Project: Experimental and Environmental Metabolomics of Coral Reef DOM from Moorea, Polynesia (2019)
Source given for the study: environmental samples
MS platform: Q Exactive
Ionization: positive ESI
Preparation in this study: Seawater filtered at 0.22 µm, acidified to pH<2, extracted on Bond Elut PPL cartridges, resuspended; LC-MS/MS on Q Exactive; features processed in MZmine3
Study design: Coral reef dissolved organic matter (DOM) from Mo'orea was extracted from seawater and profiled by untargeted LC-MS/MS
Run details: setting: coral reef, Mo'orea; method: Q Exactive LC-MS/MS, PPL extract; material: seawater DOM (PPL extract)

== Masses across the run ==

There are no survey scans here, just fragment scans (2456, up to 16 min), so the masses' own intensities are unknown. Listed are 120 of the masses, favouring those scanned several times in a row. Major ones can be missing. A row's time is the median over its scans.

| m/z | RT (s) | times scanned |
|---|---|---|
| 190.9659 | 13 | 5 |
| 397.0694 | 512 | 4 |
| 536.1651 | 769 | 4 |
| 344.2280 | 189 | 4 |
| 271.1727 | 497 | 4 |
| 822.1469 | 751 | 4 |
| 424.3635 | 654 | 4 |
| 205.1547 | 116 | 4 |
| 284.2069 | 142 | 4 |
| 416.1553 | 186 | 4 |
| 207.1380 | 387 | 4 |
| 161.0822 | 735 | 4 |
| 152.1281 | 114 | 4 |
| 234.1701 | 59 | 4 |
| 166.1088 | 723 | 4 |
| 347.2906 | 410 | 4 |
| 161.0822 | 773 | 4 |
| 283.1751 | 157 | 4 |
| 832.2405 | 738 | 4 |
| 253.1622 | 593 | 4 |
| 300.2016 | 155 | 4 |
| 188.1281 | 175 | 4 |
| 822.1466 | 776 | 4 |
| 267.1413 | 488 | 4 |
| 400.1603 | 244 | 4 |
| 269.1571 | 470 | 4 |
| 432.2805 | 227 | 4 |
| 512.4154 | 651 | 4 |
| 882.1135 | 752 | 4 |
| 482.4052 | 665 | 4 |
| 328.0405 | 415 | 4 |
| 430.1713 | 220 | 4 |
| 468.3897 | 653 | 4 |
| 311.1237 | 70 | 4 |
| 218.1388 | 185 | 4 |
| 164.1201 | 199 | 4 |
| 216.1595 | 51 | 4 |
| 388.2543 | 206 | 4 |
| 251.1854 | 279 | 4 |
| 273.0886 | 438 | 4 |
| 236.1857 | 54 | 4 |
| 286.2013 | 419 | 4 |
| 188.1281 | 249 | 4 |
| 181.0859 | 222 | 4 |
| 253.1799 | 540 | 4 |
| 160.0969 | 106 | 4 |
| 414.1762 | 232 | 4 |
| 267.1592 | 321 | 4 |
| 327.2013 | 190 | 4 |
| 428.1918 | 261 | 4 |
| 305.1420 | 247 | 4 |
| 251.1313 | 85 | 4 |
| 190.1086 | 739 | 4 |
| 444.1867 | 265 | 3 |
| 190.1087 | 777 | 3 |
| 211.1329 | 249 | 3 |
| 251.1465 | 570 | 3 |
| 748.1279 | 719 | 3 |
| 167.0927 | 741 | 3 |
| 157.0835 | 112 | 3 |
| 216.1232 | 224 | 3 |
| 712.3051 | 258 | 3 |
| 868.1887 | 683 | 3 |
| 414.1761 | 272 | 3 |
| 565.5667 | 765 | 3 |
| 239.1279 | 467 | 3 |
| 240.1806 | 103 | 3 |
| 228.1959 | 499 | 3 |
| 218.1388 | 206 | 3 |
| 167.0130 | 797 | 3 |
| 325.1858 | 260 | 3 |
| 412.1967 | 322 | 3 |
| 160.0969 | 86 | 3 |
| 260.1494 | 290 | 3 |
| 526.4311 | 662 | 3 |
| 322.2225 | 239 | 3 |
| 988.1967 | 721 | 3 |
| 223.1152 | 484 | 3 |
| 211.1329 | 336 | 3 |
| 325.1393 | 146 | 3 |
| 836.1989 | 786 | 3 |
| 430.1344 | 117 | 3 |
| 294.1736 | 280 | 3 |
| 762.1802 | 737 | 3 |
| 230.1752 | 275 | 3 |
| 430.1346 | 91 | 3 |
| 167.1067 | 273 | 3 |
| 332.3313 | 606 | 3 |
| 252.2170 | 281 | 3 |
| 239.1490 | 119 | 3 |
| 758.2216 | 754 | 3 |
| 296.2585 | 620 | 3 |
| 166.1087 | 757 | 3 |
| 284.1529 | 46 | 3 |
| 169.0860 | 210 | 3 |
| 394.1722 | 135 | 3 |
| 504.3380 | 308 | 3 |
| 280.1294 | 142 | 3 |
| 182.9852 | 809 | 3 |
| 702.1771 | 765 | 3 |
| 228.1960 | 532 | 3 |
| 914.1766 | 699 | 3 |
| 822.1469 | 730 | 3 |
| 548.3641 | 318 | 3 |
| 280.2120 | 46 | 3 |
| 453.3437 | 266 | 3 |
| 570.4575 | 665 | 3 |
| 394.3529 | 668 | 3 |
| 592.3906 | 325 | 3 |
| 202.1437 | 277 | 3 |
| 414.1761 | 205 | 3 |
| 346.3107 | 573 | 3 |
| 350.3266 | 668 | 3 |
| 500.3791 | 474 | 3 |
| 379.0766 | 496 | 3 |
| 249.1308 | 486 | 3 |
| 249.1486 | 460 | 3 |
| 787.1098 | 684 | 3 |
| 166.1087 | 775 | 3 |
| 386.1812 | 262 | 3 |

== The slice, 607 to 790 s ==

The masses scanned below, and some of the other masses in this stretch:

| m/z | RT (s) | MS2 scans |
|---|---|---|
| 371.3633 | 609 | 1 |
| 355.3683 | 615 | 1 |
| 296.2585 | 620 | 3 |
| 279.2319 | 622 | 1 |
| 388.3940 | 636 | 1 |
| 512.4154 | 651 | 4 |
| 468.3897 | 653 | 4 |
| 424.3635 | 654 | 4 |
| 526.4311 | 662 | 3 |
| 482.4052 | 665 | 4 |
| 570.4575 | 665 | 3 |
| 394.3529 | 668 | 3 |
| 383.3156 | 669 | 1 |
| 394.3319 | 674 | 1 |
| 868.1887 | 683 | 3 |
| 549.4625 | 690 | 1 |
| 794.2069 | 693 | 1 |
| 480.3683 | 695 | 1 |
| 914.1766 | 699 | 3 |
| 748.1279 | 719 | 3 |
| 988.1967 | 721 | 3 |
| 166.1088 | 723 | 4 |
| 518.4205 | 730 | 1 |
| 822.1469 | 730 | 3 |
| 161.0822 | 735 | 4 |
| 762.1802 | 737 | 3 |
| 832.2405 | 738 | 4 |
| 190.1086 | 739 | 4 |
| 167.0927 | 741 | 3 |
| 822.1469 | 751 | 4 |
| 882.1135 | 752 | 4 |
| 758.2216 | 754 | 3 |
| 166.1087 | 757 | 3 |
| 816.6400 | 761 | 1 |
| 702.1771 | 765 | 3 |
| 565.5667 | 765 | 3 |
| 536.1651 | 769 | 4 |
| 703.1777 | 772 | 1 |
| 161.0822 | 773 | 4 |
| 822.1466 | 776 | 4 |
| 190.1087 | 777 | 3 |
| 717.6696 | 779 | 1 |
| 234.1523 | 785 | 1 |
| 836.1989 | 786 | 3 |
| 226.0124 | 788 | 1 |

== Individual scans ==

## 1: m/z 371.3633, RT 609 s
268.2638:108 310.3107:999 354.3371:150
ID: C22H47N2O2+; most likely C22H46N2O2 as [M+H]+. No structure assigned. Estimated probability 0.94.
Annotated peaks: 354.3371 C22H44NO2+; 310.3107 C20H40NO+; 268.2638 C17H34NO+
Structure candidates for C22H46N2O2 [M+H]+, most likely first: 43% N-[2-(2-hydroxyethylamino)ethyl]octadecanamide, CCCCCCCCCCCCCCCCCC(=O)NCCNCCO; 16% N-(2-aminoethyl)-N-(2-hydroxyethyl)octadecanamide, CCCCCCCCCCCCCCCCCC(=O)N(CCN)CCO; 41% something else

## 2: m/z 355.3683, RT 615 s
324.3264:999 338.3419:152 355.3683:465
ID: C22H47N2O+; most likely C22H46N2O as [M+H]+. No structure assigned. Estimated probability 0.99.
Annotated peaks: 355.3683 C22H47N2O+ (precursor); 338.3419 C22H44NO+; 324.3264 C21H42NO+
Structure candidates for C22H46N2O [M+H]+, most likely first: 16% N-[3-(methylamino)propyl]octadecanamide, CCCCCCCCCCCCCCCCCC(=O)NCCCNC; 84% something else

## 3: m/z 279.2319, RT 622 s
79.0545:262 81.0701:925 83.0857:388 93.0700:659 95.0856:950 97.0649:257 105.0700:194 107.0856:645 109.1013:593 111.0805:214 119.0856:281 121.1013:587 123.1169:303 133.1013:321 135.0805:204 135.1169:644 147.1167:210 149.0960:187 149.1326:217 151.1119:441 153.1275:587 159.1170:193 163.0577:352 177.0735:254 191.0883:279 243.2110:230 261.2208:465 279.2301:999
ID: Level 3: C18H30O2 | [M+H]+ | FA 18:3 or isomer.
Annotated peaks: 279.2301 C18H31O2+ (precursor); 261.2208 C18H29O+; 243.2110 C18H27+; 151.1119 C10H15O+; 149.1326 C11H17+; 149.0960 C10H13O+; 147.1167 C11H15+; 135.1169 C10H15+; 135.0805 C9H11O+; 133.1013 C10H13+; 123.1169 C9H15+; 121.1013 C9H13+; 119.0856 C9H11+; 109.1013 C8H13+; 107.0856 C8H11+; 105.0700 C8H9+; 97.0649 C6H9O+; 95.0856 C7H11+; 93.0700 C7H9+; 83.0857 C6H11+; 81.0701 C6H9+; 79.0545 C6H7+

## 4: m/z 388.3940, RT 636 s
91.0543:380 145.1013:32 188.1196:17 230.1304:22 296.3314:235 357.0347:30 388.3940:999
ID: N-Benzyldimethylstearyl ammonium, CCCCCCCCCCCCCCCCCC[N+](C)(C)Cc1ccccc1 or a close isomer (C27H50N, [M]+). Estimated probability 0.95. Likely class: Benzene and substituted derivatives.
Annotated peaks: 388.3940 C27H50N+ (precursor); 296.3314 C20H42N+; 145.1013 C11H13+; 91.0543 C7H7+

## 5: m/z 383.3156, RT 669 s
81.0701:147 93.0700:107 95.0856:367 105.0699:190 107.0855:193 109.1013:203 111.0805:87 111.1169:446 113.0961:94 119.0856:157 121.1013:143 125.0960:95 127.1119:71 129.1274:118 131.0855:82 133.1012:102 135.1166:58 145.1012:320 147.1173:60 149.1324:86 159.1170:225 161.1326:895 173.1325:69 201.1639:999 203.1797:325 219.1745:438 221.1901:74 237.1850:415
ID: Best ion formula, uncertain: C23H43O4+. Estimated probability 0.87.
Annotated peaks: 237.1850 C15H25O2+; 221.1901 C15H25O+; 203.1797 C15H23+; 201.1639 C15H21+; 173.1325 C13H17+; 161.1326 C12H17+; 159.1170 C12H15+; 149.1324 C11H17+; 147.1173 C11H15+; 145.1012 C11H13+; 135.1166 C10H15+; 133.1012 C10H13+; 131.0855 C10H11+; 129.1274 C8H17O+; 127.1119 C8H15O+; 125.0960 C8H13O+; 121.1013 C9H13+; 119.0856 C9H11+; 113.0961 C7H13O+; 111.1169 C8H15+; 111.0805 C7H11O+; 109.1013 C8H13+; 107.0855 C8H11+; 105.0699 C8H9+; 95.0856 C7H11+; 93.0700 C7H9+; 81.0701 C6H9+

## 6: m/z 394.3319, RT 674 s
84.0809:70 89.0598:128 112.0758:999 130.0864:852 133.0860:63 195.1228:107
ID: C24H44NO3+; most likely C24H43NO3 as [M+H]+. No structure assigned. Estimated probability 0.85.
Annotated peaks: 130.0864 C6H12NO2+; 112.0758 C6H10NO+; 84.0809 C5H10N+

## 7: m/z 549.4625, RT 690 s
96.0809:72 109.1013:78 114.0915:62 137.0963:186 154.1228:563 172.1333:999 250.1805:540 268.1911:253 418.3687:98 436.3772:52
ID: Best ion formula, uncertain: C33H61N2O4+. This ion alone may not settle the call. Estimated probability 0.62.
Annotated peaks: 436.3772 C27H50NO3+; 418.3687 C27H48NO2+; 268.1911 C15H26NO3+; 250.1805 C15H24NO2+; 172.1333 C9H18NO2+; 154.1228 C9H16NO+; 137.0963 C9H13O+; 114.0915 C6H12NO+; 109.1013 C8H13+; 96.0809 C6H10N+

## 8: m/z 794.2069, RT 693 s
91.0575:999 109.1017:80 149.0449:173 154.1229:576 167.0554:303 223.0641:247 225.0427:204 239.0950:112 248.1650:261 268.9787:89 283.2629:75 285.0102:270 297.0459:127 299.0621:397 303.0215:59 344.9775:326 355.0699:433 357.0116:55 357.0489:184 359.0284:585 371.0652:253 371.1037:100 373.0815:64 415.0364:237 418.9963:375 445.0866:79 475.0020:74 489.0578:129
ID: Reads as siloxane background ion. Estimated probability 0.95.

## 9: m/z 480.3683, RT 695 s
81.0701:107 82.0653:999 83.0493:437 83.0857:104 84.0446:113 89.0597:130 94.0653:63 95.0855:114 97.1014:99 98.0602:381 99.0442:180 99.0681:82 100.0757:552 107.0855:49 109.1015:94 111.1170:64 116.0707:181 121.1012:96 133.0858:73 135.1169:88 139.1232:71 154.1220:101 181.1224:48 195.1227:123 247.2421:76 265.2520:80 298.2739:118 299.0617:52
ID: Level 4: C28H50NO5+.
Annotated peaks: 298.2739 C18H36NO2+; 265.2520 C18H33O+; 247.2421 C18H31+; 195.1227 C8H19O5+; 181.1224 C11H17O2+; 154.1220 C9H16NO+; 135.1169 C10H15+; 121.1012 C9H13+; 116.0707 C5H10NO2+; 111.1170 C8H15+; 109.1015 C8H13+; 107.0855 C8H11+; 100.0757 C5H10NO+; 99.0442 C5H7O2+; 98.0602 C5H8NO+; 97.1014 C7H13+; 95.0855 C7H11+; 94.0653 C6H8N+; 84.0446 C4H6NO+; 83.0857 C6H11+; 83.0493 C5H7O+; 82.0653 C5H8N+; 81.0701 C6H9+

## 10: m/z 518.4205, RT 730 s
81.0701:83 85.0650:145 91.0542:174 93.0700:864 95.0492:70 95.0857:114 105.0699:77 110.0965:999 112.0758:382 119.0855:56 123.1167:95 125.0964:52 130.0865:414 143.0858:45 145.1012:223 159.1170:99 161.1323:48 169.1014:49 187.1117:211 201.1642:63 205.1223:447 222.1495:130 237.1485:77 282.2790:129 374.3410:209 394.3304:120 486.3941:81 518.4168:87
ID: Ion formula C32H56NO4+; adduct and structure open. Estimated probability 0.97.
Annotated peaks: 518.4168 C32H56NO4+ (precursor); 486.3941 C31H52NO3+; 394.3304 C24H44NO3+; 374.3410 C25H44NO+; 282.2790 C18H36NO+; 237.1485 C14H21O3+; 222.1495 C13H20NO2+; 205.1223 C13H17O2+; 201.1642 C15H21+; 187.1117 C13H15O+; 169.1014 C13H13+; 161.1323 C12H17+; 159.1170 C12H15+; 145.1012 C11H13+; 143.0858 C11H11+; 130.0865 C6H12NO2+; 125.0964 C8H13O+; 123.1167 C9H15+; 119.0855 C9H11+; 112.0758 C6H10NO+; 110.0965 C7H12N+; 105.0699 C8H9+; 95.0857 C7H11+; 95.0492 C6H7O+; 93.0700 C7H9+; 91.0542 C7H7+; 85.0650 C5H9O+; 81.0701 C6H9+

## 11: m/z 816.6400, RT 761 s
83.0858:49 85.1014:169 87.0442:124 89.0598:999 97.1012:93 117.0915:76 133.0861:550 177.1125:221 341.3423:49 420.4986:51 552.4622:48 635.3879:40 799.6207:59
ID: C42H90NO13+; most likely C42H86O13 as [M+NH4]+. No structure assigned. Estimated probability 0.96.
Annotated peaks: 341.3423 C22H45O2+; 177.1125 C8H17O4+; 133.0861 C6H13O3+; 117.0915 C6H13O2+; 97.1012 C7H13+; 89.0598 C4H9O2+; 87.0442 C4H7O2+; 85.1014 C6H13+; 83.0858 C6H11+

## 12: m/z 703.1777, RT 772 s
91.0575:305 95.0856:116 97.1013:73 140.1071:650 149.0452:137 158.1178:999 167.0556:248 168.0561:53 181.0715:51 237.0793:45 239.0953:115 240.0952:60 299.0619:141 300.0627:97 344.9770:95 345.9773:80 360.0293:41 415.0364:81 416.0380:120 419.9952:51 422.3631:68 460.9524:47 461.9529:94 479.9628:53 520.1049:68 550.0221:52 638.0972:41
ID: Small ions: 158.1178 C8H16NO2+, 140.1071 C8H14NO+, 97.1013 C7H13+, 95.0856 C7H11+.

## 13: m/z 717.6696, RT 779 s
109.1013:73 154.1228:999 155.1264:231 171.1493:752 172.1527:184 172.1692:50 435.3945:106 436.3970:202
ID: Small ions: 171.1493 C9H19N2O+, 154.1228 C9H16NO+, 109.1013 C8H13+.

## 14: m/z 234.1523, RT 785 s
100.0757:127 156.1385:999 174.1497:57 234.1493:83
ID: Best ion formula, uncertain: C11H24NO2S+. Estimated probability 0.57.
Annotated peaks: 174.1497 C9H20NO2+; 156.1385 C9H18NO+; 100.0757 C5H10NO+

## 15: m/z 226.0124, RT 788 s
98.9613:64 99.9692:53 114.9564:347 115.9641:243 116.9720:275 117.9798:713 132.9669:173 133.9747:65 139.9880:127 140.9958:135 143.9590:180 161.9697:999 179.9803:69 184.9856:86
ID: Reads as inorganic or metal-containing ion. Estimated probability 0.80.

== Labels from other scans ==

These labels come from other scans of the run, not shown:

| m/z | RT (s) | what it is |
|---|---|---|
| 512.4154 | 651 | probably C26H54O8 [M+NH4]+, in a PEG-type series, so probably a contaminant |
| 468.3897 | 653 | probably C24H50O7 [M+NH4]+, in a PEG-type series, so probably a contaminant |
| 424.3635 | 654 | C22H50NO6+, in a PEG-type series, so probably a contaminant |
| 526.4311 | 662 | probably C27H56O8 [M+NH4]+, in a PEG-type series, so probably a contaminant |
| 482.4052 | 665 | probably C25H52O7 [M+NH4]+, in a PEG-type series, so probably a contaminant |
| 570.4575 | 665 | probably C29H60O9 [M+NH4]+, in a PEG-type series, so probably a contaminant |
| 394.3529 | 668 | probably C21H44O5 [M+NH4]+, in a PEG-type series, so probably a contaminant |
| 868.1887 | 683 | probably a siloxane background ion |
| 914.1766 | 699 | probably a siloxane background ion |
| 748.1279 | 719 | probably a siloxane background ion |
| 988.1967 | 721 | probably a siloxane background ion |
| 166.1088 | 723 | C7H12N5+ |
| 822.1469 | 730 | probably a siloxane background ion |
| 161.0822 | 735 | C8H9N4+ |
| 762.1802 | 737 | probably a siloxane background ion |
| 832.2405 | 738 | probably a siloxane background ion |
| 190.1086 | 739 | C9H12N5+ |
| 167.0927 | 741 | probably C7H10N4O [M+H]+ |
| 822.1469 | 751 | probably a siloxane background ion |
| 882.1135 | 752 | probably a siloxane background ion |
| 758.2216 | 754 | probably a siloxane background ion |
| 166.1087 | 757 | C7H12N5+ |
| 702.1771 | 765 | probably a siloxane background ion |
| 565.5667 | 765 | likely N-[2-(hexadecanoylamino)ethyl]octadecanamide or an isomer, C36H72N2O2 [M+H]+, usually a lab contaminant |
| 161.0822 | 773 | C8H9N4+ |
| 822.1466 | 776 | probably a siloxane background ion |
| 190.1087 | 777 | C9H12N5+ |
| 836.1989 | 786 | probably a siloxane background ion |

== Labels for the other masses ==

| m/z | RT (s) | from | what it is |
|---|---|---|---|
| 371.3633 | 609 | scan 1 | probably C22H46N2O2 [M+H]+ |
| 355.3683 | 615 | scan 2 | probably C22H46N2O [M+H]+ |
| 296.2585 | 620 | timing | probably [M+NH4]+ of the molecule that gives 279.2319 (tentatively FA 18:3 or an isomer) |
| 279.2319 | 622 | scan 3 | tentatively FA 18:3 or an isomer, C18H30O2 [M+H]+ |
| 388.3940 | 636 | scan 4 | N-Benzyldimethylstearyl ammonium or an isomer, C27H50N [M]+, usually a lab contaminant |
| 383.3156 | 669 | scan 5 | tentatively C23H43O4+ |
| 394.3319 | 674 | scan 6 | probably C24H43NO3 [M+H]+ |
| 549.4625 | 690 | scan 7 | tentatively C33H61N2O4+ |
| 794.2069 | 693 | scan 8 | probably a siloxane background ion |
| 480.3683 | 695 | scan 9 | C28H50NO5+ |
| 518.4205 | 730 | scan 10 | C32H56NO4+ |
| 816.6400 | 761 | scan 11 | probably C42H86O13 [M+NH4]+, in a PEG-type series, so probably a contaminant |
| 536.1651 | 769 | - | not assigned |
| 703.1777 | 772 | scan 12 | not assigned |
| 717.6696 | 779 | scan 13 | not assigned |
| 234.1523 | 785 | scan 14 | tentatively C11H24NO2S+ |
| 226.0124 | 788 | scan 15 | probably an inorganic or metal-containing ion |

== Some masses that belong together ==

- At 622 s, 2 masses probably come from one molecule, tentatively FA 18:3 or an isomer (C18H30O2): 279.2319 [M+H]+ and 296.2585 [M+NH4]+.